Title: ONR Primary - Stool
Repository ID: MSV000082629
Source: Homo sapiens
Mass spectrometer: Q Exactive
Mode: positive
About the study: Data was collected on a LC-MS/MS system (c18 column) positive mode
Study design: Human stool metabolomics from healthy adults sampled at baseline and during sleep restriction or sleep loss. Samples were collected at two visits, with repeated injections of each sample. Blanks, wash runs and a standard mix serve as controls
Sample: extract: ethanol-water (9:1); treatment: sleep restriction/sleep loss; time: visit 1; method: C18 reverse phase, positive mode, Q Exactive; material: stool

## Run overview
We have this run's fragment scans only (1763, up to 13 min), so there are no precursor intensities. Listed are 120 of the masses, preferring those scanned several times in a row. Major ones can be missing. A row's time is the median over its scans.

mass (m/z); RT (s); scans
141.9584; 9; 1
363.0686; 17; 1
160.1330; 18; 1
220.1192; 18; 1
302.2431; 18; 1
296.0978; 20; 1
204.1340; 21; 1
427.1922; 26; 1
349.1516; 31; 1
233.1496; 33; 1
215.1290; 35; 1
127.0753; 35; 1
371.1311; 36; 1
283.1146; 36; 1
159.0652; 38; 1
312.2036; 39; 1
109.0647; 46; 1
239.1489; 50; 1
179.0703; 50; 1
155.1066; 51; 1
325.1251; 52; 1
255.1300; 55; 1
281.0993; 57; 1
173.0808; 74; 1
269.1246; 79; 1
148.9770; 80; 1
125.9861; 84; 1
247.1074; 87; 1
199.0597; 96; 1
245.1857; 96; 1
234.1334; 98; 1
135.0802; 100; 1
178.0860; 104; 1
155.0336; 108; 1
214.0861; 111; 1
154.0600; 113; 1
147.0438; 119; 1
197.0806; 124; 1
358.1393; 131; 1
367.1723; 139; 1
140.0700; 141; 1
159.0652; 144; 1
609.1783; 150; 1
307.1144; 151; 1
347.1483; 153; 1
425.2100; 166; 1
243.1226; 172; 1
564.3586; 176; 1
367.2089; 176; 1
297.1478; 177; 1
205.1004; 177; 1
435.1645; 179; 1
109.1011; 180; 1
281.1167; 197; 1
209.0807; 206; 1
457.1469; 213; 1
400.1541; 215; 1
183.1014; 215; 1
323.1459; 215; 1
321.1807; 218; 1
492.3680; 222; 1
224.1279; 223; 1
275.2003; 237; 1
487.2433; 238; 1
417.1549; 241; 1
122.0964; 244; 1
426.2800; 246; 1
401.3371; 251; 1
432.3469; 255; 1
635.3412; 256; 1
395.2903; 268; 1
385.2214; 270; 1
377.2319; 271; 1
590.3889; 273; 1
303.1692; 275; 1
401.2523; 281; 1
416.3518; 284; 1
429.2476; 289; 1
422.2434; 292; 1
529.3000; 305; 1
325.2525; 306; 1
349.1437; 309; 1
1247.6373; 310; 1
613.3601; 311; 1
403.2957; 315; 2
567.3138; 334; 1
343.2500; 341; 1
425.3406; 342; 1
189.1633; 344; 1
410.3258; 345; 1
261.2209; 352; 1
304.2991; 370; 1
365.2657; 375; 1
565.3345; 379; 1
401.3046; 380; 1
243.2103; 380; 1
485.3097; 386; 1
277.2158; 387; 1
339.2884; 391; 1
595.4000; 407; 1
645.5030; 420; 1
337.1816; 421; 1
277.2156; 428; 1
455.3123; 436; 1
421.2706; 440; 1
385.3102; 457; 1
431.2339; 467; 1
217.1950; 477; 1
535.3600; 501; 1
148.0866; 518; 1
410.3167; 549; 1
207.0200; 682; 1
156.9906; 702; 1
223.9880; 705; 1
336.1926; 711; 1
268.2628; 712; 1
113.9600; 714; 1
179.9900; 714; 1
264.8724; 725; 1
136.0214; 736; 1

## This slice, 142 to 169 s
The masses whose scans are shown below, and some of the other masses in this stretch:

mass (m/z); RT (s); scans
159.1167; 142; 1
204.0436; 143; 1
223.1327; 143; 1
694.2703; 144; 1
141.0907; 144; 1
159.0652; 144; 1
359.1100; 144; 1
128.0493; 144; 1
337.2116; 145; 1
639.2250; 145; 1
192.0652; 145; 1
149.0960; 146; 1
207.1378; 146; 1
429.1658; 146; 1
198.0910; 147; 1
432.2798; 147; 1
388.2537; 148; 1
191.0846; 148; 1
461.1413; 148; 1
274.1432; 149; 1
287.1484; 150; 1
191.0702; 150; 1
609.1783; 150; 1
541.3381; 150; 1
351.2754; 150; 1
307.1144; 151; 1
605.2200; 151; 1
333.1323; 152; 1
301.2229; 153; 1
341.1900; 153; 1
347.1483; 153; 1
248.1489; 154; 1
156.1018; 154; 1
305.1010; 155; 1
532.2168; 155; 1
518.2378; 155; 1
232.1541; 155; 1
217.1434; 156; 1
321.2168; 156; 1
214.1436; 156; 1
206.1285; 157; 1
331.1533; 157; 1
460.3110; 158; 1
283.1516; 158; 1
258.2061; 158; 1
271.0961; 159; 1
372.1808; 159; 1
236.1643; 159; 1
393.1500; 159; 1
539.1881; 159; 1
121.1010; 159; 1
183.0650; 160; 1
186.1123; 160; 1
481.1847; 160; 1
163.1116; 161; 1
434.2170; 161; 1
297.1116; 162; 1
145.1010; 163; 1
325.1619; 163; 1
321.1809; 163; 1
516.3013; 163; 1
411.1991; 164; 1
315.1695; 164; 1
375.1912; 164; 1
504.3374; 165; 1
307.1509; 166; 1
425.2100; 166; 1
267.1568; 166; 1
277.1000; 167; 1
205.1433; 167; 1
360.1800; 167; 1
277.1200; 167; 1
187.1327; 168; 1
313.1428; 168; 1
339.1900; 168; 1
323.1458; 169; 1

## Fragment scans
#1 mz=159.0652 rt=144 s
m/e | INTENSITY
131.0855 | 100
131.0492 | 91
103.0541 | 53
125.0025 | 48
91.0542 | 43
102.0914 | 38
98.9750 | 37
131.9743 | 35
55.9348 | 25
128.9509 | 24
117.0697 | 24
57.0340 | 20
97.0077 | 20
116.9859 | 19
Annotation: Fragments with one fitting formula: 91.0542 C7H7+, 57.0340 C3H5O+. Formula: undetermined. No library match.

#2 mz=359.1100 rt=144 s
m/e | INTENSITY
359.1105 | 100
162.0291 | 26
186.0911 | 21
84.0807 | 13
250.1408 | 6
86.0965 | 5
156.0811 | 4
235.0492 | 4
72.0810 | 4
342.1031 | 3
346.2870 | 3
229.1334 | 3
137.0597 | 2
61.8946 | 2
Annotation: Fragments with one fitting formula: 156.0811 C11H10N+, 86.0965 C5H12N+, 84.0807 C5H10N+, 72.0810 C4H10N+. Formula: undetermined. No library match.

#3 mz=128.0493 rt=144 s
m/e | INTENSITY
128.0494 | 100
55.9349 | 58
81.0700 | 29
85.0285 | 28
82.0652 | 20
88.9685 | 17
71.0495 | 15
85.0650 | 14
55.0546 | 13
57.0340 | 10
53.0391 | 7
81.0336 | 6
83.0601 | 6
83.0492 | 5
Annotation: Fragments with one fitting formula: 53.0391 C4H5+. Formula: undetermined. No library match.

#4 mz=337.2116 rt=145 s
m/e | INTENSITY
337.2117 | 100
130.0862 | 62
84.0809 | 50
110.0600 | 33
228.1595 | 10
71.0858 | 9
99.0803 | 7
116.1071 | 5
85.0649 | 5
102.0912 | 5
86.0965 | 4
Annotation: C18H29N2O4+; most likely C18H28N2O4 as [M+H]+. No structure assigned. Confidence 0.81. Class: Carboxylic acids and derivatives.
Peak assignments:
- m/z 337.2117 precursor
- m/z 228.1595 C12H22NO3+ loss of C6H7NO
- m/z 130.0862 C6H12NO2+
- m/z 116.1071 C6H14NO+
- m/z 110.0600 C6H8NO+
- m/z 102.0912 C5H12NO+
- m/z 99.0803 C6H11O+
- m/z 86.0965 C5H12N+
- m/z 85.0649 C5H9O+
- m/z 84.0809 C5H10N+
- m/z 71.0858 C5H11+

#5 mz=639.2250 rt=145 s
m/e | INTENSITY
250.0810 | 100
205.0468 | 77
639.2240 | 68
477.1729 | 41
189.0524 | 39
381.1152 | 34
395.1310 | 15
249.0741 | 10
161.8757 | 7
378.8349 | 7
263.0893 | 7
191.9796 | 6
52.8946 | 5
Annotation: C28H40NaO15+; most likely C28H40O15 as [M+Na]+. No structure assigned. Confidence 0.99. Class: Lignan glycosides.
Ranked candidates for C28H40O15 [M+Na]+:
- 13% COc1cc(CC(O)CO)cc(OC)c1OC(CO)C(O)c1cc(OC)c(OC2OC(CO)C(O)C(O)C2O)c(OC)c1 (in silico)
- 87% other
Peak assignments:
- m/z 639.2240 precursor
- m/z 477.1729 C22H30NaO10+ loss of C6H10O5
- m/z 395.1310 C17H24NaO9+
- m/z 381.1152 C16H22NaO9+
- m/z 263.0893 C12H16NaO5+
- m/z 250.0810 C11H15NaO5+•
- m/z 249.0741 C11H14NaO5+
- m/z 205.0468 C9H10NaO4+
- m/z 189.0524 C9H10NaO3+

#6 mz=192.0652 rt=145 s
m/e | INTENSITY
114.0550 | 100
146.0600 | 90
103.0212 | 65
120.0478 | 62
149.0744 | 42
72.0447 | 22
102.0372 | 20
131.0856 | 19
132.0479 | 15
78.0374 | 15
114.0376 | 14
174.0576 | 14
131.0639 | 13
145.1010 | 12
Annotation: The ion is C10H10NO3+. Some main peaks are unassigned, so the spectrum may be mixed.

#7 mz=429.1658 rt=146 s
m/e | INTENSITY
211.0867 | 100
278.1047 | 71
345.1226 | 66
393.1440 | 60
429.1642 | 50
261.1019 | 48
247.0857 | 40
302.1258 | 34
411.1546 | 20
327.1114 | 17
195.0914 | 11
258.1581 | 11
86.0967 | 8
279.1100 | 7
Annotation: Precursor loses H2O to 411.1546. Ranked ion formulas (unconfirmed): C22H25N2O7+ 0.56. Top candidate: [M+H]+ of C22H24N2O7. If C22H25N2O7+: assigned product ions: 411.1546 C22H23N2O6+, 393.1440 C22H21N2O5+, 345.1226 C21H17N2O3+, 261.1019 C17H13N2O+, 247.0857 C16H11N2O+, 211.0867 C13H11N2O+, 195.0914 C13H11N2+, 86.0967 C5H12N+. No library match.

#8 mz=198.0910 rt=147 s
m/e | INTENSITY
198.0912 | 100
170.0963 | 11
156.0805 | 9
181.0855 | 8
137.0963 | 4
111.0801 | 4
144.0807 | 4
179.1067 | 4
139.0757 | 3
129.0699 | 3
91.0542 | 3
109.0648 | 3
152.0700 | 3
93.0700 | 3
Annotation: C13H12NO+; most likely C13H11NO as [M+H]+. No structure assigned.

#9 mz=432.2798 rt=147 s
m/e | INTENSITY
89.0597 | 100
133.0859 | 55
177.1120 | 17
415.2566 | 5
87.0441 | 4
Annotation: Likely Nonaethylene glycol, OCCOCCOCCOCCOCCOCCOCCOCCOCCO (C18H38O10, [M+NH4]+). Confidence 0.87. Class: Organooxygen compounds.
Ranked candidates for C18H38O10 [M+NH4]+:
- 87% Nonaethylene glycol, OCCOCCOCCOCCOCCOCCOCCOCCOCCO
- 13% other
Peak assignments:
- m/z 177.1120 C8H17O4+ (*CCOCCOCCOCCO)
- m/z 133.0859 C6H13O3+ (*CCOCCOCCO)
- m/z 89.0597 C4H9O2+ (*CCOCCO)
- m/z 87.0441 C4H7O2+

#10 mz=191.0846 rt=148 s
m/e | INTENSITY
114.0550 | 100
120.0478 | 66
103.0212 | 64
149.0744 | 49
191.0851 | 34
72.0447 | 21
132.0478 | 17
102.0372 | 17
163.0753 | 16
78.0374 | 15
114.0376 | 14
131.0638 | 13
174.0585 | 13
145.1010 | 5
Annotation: C7H15N2O2S+; most likely C7H14N2O2S as [M+H]+. No structure assigned. Confidence 0.89.
Ranked candidates for C7H14N2O2S [M+H]+:
- 38% S-[2-(3-aminopropanoylamino)ethyl] ethanethioate, CC(=O)SCCNC(=O)CCN
- 4% CC(=O)NCCC(=O)SCCN (in silico)
- 58% other
Peak assignments:
- m/z 191.0851 precursor
- m/z 174.0585 C7H12NO2S+ loss of NH3
- m/z 149.0744 C5H13N2OS+ loss of C2H2O
- m/z 132.0478 C5H10NOS+ loss of C2H5NO
- m/z 131.0638 C5H11N2S+ loss of C2H4O2
- m/z 120.0478 C4H10NOS+ loss of C3H5NO
- m/z 114.0550 C5H8NO2+ loss of C2H7NS
- m/z 114.0376 C5H8NS+ loss of C2H7NO2
- m/z 103.0212 C4H7OS+ loss of C3H8N2O
- m/z 102.0372 C4H8NS+ loss of C3H7NO2
- m/z 78.0374 C2H8NS+ loss of C5H7NO2
- m/z 72.0447 C3H6NO+ loss of C4H9NOS

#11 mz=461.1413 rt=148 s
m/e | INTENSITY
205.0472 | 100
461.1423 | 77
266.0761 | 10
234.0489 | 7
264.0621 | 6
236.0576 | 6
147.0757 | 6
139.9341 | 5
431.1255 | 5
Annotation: C21H26NaO10+; most likely C21H26O10 as [M+Na]+. No structure assigned. Confidence 0.84.
Ranked candidates for C21H26O10 [M+Na]+:
- 23% COc1cc(C(=O)C(CO)Oc2c(OC)cc(C(O)C(O)CO)cc2OC)ccc1O (in silico)
- 77% other
Peak assignments:
- m/z 461.1423 precursor
- m/z 266.0761 C11H15NaO6+•
- m/z 205.0472 C9H10NaO4+

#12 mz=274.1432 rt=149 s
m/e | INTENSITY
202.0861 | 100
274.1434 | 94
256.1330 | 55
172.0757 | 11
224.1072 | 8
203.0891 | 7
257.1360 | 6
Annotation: C16H20NO3+; most likely C16H19NO3 as [M+H]+. No structure assigned. Confidence 0.82. Class: Quinolines and derivatives.
Ranked candidates:
- 8% Edulinine, COc1c(CC(O)C(C)(C)O)c(=O)n(C)c2ccccc12 as [M+H-H2O]+
- 7% Orijanone, COc1c(CC(=O)C(C)C)c(=O)n(C)c2ccccc12 as [M+H]+
- 4% COc1c2c(nc3c(C)cccc13)OC(C(C)(C)O)C2 as [M+H]+ (in silico)
- 4% COc1c(CC2OC2(C)C)c(=O)n(C)c2ccccc12 as [M+H]+
- 77% other
Peak assignments:
- m/z 274.1434 precursor
- m/z 256.1330 C16H18NO2+ loss of H2O
- m/z 224.1072 C15H14NO+
- m/z 202.0861 C12H12NO2+ loss of C4H8O
- m/z 172.0757 C11H10NO+ loss of C5H10O2

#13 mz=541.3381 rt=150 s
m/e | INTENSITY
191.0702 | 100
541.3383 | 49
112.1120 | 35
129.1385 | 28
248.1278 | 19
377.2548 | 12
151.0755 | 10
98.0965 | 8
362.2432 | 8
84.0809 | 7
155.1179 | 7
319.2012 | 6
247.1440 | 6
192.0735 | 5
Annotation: C30H45N4O5+; most likely C30H44N4O5 as [M+H]+. No structure assigned. Confidence 0.90.
Peak assignments:
- m/z 541.3383 precursor
- m/z 377.2548 C20H33N4O3+ loss of C10H12O2
- m/z 362.2432 C20H32N3O3+ loss of C10H13NO2
- m/z 319.2012 C18H27N2O3+
- m/z 248.1278 C14H18NO3+
- m/z 247.1440 C14H19N2O2+
- m/z 191.0702 C11H11O3+
- m/z 155.1179 C8H15N2O+
- m/z 151.0755 C9H11O2+
- m/z 129.1385 C7H17N2+
- m/z 112.1120 C7H14N+
- m/z 98.0965 C6H12N+
- m/z 84.0809 C5H10N+

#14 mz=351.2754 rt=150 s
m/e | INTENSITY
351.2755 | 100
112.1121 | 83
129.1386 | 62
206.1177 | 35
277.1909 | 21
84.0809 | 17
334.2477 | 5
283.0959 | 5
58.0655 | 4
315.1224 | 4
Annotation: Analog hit: FA 8:2;O amide of spermine | [M+H-H2O]+ | delta +27.9949 | +CO. That gives C19H35N4O2+. The scaffold is a hypothesis.
Peak assignments:
- m/z 351.2755 precursor
- m/z 277.1909 C16H25N2O2+ loss of C3H10N2
- m/z 206.1177 C12H16NO2+ loss of C7H19N3
- m/z 129.1386 C7H17N2+
- m/z 112.1121 C7H14N+
- m/z 84.0809 C5H10N+
- m/z 58.0655 C3H8N+

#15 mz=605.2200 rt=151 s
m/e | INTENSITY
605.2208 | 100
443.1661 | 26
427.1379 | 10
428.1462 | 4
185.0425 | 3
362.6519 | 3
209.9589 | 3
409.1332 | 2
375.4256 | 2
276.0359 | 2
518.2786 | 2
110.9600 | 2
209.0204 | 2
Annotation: The ion is C28H38NaO13+. Confidence 0.97.
Ranked candidates for C28H38O13 [M+Na]+:
- 16% Tortoside B (Manglieside E), COc1cc(C2OCC(Cc3cc(OC)c(OC4OC(CO)C(O)C(O)C4O)c(OC)c3)C2CO)cc(OC)c1O
- 16% 5,5'-Dimethoxylariciresinol 4-O-glucoside, COc1cc(CC2COC(c3cc(OC)c(OC4OC(CO)C(O)C(O)C4O)c(OC)c3)C2CO)cc(OC)c1O
- 13% COc1cc(C2c3cc(OC)c(OC)c(O)c3CC(CO)C2CO)cc(OC)c1OC1OC(CO)C(O)C(O)C1O
- 55% other
Peak assignments:
- m/z 605.2208 precursor
- m/z 443.1661 C22H28NaO8+ loss of C6H10O5
- m/z 427.1379 C21H24NaO8+ loss of C7H14O5
- m/z 209.0204 C11H6NaO3+
- m/z 185.0425 C6H10NaO5+

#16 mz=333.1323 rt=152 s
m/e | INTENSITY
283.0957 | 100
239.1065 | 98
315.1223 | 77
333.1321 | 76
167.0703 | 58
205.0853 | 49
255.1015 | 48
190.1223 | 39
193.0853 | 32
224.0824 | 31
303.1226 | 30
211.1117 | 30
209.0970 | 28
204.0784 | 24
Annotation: The ion is C18H21O6+. Confidence 0.98.
Peak assignments:
- m/z 333.1321 precursor
- m/z 315.1223 C18H19O5+ loss of H2O
- m/z 303.1226 C17H19O5+ loss of CH2O
- m/z 283.0957 C17H15O4+
- m/z 255.1015 C16H15O3+ loss of C2H6O3
- m/z 239.1065 C16H15O2+ loss of C2H6O4
- m/z 224.0824 C15H12O2+•
- m/z 211.1117 C15H15O+ loss of C3H6O5
- m/z 209.0970 C15H13O+ loss of C3H8O5
- m/z 205.0853 C12H13O3+ loss of C6H8O3
- m/z 204.0784 C12H12O3+•
- m/z 193.0853 C11H13O3+ loss of C7H8O3
- m/z 167.0703 C9H11O3+ loss of C9H10O3

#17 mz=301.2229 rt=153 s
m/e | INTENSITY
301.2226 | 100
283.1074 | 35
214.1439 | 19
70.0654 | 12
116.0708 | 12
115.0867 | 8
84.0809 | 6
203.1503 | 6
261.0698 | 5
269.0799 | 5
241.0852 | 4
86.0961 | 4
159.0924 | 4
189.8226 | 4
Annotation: Fragments with one fitting formula: 116.0708 C5H10NO2+, 115.0867 C5H11N2O+, 86.0961 C5H12N+, 84.0809 C5H10N+, 70.0654 C4H8N+. Formula: undetermined. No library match.

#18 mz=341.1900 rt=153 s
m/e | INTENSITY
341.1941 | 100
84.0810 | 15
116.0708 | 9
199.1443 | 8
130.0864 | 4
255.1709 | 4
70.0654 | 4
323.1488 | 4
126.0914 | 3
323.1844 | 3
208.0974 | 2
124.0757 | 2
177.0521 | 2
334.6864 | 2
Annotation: Fragments with one fitting formula: 130.0864 C6H12NO2+, 126.0914 C7H12NO+, 124.0757 C7H10NO+, 116.0708 C5H10NO2+, 84.0810 C5H10N+, 70.0654 C4H8N+. Formula: undetermined. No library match.

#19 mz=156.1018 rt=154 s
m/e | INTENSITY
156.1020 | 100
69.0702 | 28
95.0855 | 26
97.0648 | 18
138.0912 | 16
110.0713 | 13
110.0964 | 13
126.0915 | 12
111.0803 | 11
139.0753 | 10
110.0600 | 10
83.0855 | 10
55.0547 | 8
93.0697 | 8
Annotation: The ion is C8H14NO2+. Confidence 0.99.
Peak assignments:
- m/z 156.1020 precursor
- m/z 139.0753 C8H11O2+ loss of NH3
- m/z 138.0912 C8H12NO+ loss of H2O
- m/z 126.0915 C7H12NO+ loss of CH2O
- m/z 111.0803 C7H11O+ loss of CH3NO
- m/z 110.0964 C7H12N+ loss of CH2O2
- m/z 110.0600 C6H8NO+ loss of C2H6O
- m/z 97.0648 C6H9O+ loss of C2H5NO
- m/z 95.0855 C7H11+ loss of CH3NO2
- m/z 93.0697 C7H9+ loss of CH5NO2
- m/z 83.0855 C6H11+ loss of C2H3NO2
- m/z 69.0702 C5H9+ loss of C3H5NO2
- m/z 55.0547 C4H7+ loss of C4H7NO2

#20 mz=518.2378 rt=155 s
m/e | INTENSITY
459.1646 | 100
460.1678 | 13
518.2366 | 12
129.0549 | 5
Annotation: Precursor loses C3H9N to 459.1646. Ranked ion formulas (unconfirmed): C27H36NO9+ 0.73. Top candidate: [M+NH4]+ of C27H32O9. If C27H36NO9+: fragments: 459.1646 C24H27O9+, 129.0549 C6H9O3+. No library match.

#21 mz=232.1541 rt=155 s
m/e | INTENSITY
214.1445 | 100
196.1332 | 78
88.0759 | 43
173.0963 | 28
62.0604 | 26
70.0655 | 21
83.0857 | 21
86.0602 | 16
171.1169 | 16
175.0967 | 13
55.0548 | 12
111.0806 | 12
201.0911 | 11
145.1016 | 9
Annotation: The ion is C11H22NO4+. Confidence 1.00.
Peak assignments:
- m/z 214.1445 C11H20NO3+ loss of H2O
- m/z 196.1332 C11H18NO2+ loss of 2 H2O
- m/z 175.0967 C8H15O4+ loss of C3H7N
- m/z 111.0806 C7H11O+ loss of C4H11NO3
- m/z 88.0759 C4H10NO+ loss of C7H12O3
- m/z 86.0602 C4H8NO+ loss of C7H14O3
- m/z 83.0857 C6H11+ loss of C5H11NO4
- m/z 70.0655 C4H8N+ loss of C7H14O4
- m/z 62.0604 C2H8NO+ loss of C9H14O3
- m/z 55.0548 C4H7+ loss of C7H15NO4

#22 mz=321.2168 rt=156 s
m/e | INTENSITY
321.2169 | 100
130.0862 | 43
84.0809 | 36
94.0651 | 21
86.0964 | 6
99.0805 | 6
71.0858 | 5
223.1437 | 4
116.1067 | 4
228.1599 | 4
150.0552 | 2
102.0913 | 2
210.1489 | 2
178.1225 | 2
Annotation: The ion is C18H29N2O3+. Confidence 1.00.
Peak assignments:
- m/z 321.2169 precursor
- m/z 228.1599 C12H22NO3+ loss of C6H7N
- m/z 223.1437 C12H19N2O2+ loss of C6H10O
- m/z 210.1489 C12H20NO2+ loss of C6H9NO
- m/z 178.1225 C11H16NO+ loss of C7H13NO2
- m/z 150.0552 C8H8NO2+ loss of C10H21NO
- m/z 130.0862 C6H12NO2+ loss of C12H17NO
- m/z 116.1067 C6H14NO+
- m/z 102.0913 C5H12NO+
- m/z 99.0805 C6H11O+
- m/z 94.0651 C6H8N+
- m/z 86.0964 C5H12N+
- m/z 84.0809 C5H10N+
- m/z 71.0858 C5H11+

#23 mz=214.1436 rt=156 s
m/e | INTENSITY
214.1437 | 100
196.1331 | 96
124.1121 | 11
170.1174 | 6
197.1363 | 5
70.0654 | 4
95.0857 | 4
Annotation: The ion is C11H20NO3+. Confidence 0.99.
Peak assignments:
- m/z 214.1437 precursor
- m/z 196.1331 C11H18NO2+ loss of H2O
- m/z 170.1174 C9H16NO2+ loss of C2H4O
- m/z 124.1121 C8H14N+ loss of C3H6O3
- m/z 95.0857 C7H11+ loss of C4H9NO3
- m/z 70.0654 C4H8N+ loss of C7H12O3

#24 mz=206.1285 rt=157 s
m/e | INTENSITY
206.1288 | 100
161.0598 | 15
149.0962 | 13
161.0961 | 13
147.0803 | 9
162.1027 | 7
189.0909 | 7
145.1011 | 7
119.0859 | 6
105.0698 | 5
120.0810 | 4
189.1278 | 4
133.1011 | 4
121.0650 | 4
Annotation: Best ion formula, uncertain: C11H16N3O+. Confidence 0.78.
Peak assignments:
- m/z 206.1288 precursor
- m/z 162.1027 C9H12N3+ loss of C2H4O
- m/z 149.0962 C10H13O+ loss of CH3N3
- m/z 147.0803 C10H11O+ loss of CH5N3
- m/z 133.1011 C10H13+ loss of CH3N3O
- m/z 121.0650 C8H9O+ loss of C3H7N3
- m/z 120.0810 C8H10N+ loss of C3H6N2O
- m/z 119.0859 C9H11+ loss of C2H5N3O
- m/z 105.0698 C8H9+ loss of C3H7N3O

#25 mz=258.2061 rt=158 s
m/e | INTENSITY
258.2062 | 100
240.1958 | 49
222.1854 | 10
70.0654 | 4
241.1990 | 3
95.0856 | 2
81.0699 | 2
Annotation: C14H28NO3+; most likely C14H27NO3 as [M+H]+. No structure assigned. Confidence 0.95.
Ranked candidates for C14H27NO3 [M+H]+:
- 21% CC1NC(CCCCCCCC(=O)O)CCC1O
- 79% other
Peak assignments:
- m/z 258.2062 precursor
- m/z 240.1958 C14H26NO2+ loss of H2O
- m/z 222.1854 C14H24NO+ loss of 2 H2O
- m/z 95.0856 C7H11+ loss of C7H17NO3
- m/z 81.0699 C6H9+ loss of C8H19NO3
- m/z 70.0654 C4H8N+ loss of C10H20O3

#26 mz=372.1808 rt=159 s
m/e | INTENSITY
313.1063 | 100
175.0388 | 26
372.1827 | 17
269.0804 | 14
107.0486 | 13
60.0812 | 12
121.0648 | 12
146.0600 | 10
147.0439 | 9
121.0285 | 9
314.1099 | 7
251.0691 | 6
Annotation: Best ion formula, uncertain: C21H26NO5+. Confidence 0.64.
Peak assignments:
- m/z 372.1827 precursor
- m/z 313.1063 C18H17O5+ loss of C3H9N
- m/z 269.0804 C16H13O4+ loss of C5H13NO
- m/z 175.0388 C10H7O3+ loss of C11H19NO2
- m/z 147.0439 C9H7O2+
- m/z 146.0600 C9H8NO+
- m/z 121.0648 C8H9O+
- m/z 121.0285 C7H5O2+
- m/z 107.0486 C7H7O+
- m/z 60.0812 C3H10N+

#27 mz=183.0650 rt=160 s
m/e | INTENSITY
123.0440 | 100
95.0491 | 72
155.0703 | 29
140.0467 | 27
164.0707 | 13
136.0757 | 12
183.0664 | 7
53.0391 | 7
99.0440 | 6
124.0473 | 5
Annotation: The ion is C9H11O4+. Confidence 1.00.
Peak assignments:
- m/z 183.0664 precursor
- m/z 155.0703 C8H11O3+ loss of CO
- m/z 140.0467 C7H8O3+•
- m/z 123.0440 C7H7O2+ loss of C2H4O2
- m/z 99.0440 C5H7O2+ loss of C4H4O2
- m/z 95.0491 C6H7O+ loss of C3H4O3
- m/z 53.0391 C4H5+ loss of C5H6O4

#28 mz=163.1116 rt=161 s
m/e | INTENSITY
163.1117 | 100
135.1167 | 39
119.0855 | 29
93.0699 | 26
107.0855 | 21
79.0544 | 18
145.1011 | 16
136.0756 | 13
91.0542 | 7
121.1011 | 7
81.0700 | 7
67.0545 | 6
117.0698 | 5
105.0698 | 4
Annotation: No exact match. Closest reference: 3-(2-methylpropyl)-3a,4,5,6-tetrahydro-2-benzofuran-1(3h)-one, CC(C)CC1OC(=O)C2=CCCCC21 ([M+H-H2O]+ 177.1274), shifted by -14.0157 (-CH2). Ion formula C11H15O+. The link is tentative.
Peak assignments:
- m/z 163.1117 precursor
- m/z 145.1011 C11H13+ loss of H2O
- m/z 135.1167 C10H15+ loss of CO
- m/z 121.1011 C9H13+ loss of C2H2O
- m/z 119.0855 C9H11+ loss of C2H4O
- m/z 117.0698 C9H9+ loss of C2H6O
- m/z 107.0855 C8H11+ loss of C3H4O
- m/z 105.0698 C8H9+ loss of C3H6O
- m/z 93.0699 C7H9+ loss of C4H6O
- m/z 91.0542 C7H7+ loss of C4H8O
- m/z 81.0700 C6H9+ loss of C5H6O
- m/z 79.0544 C6H7+ loss of C5H8O
- m/z 67.0545 C5H7+ loss of C6H8O

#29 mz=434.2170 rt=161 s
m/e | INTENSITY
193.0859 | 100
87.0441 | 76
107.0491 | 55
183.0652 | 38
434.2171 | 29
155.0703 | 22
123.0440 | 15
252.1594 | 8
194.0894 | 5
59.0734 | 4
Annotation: The ion is best explained as C23H32NO7+.
Peak assignments:
- m/z 434.2171 precursor
- m/z 252.1594 C14H22NO3+ loss of C9H10O4
- m/z 193.0859 C11H13O3+
- m/z 183.0652 C9H11O4+
- m/z 155.0703 C8H11O3+
- m/z 123.0440 C7H7O2+
- m/z 107.0491 C7H7O+
- m/z 87.0441 C4H7O2+

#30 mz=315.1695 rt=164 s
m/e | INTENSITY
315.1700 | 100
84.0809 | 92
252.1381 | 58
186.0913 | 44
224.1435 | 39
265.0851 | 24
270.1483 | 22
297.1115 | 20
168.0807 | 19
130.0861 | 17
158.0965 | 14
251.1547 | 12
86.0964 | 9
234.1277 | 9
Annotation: The ion is C18H23N2O3+. Confidence 0.91.
Peak assignments:
- m/z 315.1700 precursor
- m/z 270.1483 C17H20NO2+ loss of CH3NO
- m/z 252.1381 C17H18NO+ loss of CH5NO2
- m/z 251.1547 C17H19N2+ loss of CH2O2 + H2O
- m/z 234.1277 C17H16N+
- m/z 224.1435 C16H18N+ loss of C2H5NO3
- m/z 186.0913 C12H12NO+ loss of C6H11NO2
- m/z 168.0807 C12H10N+ loss of C6H13NO3
- m/z 158.0965 C11H12N+ loss of C7H11NO3
- m/z 130.0861 C6H12NO2+ loss of C12H11NO
- m/z 86.0964 C5H12N+
- m/z 84.0809 C5H10N+

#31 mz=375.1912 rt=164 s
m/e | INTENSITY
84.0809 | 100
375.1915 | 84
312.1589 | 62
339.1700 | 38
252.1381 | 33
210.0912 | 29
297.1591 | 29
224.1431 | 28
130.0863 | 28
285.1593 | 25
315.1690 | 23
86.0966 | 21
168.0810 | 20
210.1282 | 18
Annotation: C20H27N2O5+; most likely C20H26N2O5 as [M+H]+. No structure assigned. Confidence 0.87.
Peak assignments:
- m/z 375.1915 precursor
- m/z 339.1700 C20H23N2O3+ loss of 2 H2O
- m/z 315.1690 C18H23N2O3+ loss of C2H4O2
- m/z 312.1589 C19H22NO3+ loss of CH5NO2
- m/z 297.1591 C18H21N2O2+ loss of C2H6O3
- m/z 285.1593 C17H21N2O2+ loss of C3H6O3
- m/z 252.1381 C17H18NO+ loss of C3H9NO4
- m/z 224.1431 C16H18N+ loss of C4H9NO5
- m/z 210.1282 C15H16N+ loss of C5H11NO5
- m/z 210.0912 C14H12NO+ loss of C6H15NO4
- m/z 168.0810 C12H10N+
- m/z 130.0863 C6H12NO2+
- m/z 86.0966 C5H12N+
- m/z 84.0809 C5H10N+

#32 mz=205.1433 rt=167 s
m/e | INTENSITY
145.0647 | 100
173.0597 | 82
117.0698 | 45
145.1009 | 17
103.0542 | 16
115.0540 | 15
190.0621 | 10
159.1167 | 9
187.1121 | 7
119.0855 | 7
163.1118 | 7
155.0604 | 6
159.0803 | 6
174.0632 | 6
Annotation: The ion is C10H21O4+. Another ion of the same compound would help confirm this. Some main peaks are unassigned, so the spectrum may be mixed.

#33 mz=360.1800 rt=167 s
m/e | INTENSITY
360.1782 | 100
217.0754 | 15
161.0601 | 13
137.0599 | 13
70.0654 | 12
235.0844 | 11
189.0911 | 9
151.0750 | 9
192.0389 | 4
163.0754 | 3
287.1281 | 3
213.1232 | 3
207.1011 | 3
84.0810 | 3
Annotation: Fragments with one fitting formula: 137.0599 C8H9O2+, 84.0810 C5H10N+, 70.0654 C4H8N+. Formula: undetermined. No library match.

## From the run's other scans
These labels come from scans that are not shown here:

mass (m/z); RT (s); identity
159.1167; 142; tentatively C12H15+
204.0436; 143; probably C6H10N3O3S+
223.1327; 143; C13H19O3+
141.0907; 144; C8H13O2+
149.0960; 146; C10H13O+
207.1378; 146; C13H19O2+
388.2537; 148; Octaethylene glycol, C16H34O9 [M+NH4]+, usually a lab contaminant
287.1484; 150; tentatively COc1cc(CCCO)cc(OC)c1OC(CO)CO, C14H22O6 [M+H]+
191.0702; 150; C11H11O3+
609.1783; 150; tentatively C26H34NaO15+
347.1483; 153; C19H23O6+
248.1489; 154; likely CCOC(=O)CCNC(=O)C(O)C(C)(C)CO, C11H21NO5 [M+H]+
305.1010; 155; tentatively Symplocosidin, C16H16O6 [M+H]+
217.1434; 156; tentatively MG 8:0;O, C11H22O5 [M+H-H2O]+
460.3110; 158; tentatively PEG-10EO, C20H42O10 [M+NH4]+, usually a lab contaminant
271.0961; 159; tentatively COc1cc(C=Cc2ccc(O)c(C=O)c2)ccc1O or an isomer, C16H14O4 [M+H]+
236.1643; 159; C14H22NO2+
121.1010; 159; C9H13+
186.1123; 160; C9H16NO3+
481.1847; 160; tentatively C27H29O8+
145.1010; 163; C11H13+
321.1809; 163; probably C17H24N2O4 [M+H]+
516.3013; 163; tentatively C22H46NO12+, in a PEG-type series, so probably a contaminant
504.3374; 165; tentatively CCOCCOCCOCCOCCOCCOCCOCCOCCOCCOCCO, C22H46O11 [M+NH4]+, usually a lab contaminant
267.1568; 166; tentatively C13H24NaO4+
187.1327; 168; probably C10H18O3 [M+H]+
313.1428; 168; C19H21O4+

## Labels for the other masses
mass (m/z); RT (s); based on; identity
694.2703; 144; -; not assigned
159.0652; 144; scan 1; not assigned
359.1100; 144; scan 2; not assigned
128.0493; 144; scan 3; not assigned
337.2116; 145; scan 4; probably C18H28N2O4 [M+H]+
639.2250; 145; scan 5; probably C28H40O15 [M+Na]+
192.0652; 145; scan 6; probably C10H10NO3+ (the spectrum may be mixed)
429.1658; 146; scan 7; not assigned
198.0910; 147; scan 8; probably C13H11NO [M+H]+
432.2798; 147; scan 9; likely Nonaethylene glycol, C18H38O10 [M+NH4]+, usually a lab contaminant
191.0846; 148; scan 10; probably C7H14N2O2S [M+H]+
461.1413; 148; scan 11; probably C21H26O10 [M+Na]+
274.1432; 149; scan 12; probably C16H19NO3 [M+H]+
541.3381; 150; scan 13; probably C30H44N4O5 [M+H]+
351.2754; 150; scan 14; C19H35N4O2+
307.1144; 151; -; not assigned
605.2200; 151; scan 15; C28H38NaO13+
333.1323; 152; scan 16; C18H21O6+
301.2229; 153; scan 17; not assigned
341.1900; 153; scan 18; not assigned
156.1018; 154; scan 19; C8H14NO2+
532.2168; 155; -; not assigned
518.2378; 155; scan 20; not assigned
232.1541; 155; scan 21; C11H22NO4+
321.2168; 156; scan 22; C18H29N2O3+
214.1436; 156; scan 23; C11H20NO3+
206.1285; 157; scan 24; tentatively C11H16N3O+
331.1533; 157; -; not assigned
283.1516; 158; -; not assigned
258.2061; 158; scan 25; probably C14H27NO3 [M+H]+
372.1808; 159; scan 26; tentatively C21H26NO5+
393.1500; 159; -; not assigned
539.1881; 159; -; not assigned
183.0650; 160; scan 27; C9H11O4+
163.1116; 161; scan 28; C11H15O+
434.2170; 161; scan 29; C23H32NO7+
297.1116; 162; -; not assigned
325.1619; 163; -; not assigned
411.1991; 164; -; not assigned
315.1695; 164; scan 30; C18H23N2O3+
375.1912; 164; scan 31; probably C20H26N2O5 [M+H]+
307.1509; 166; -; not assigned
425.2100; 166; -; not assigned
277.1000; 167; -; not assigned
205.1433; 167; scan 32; probably C10H21O4+ (the spectrum may be mixed)
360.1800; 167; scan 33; not assigned
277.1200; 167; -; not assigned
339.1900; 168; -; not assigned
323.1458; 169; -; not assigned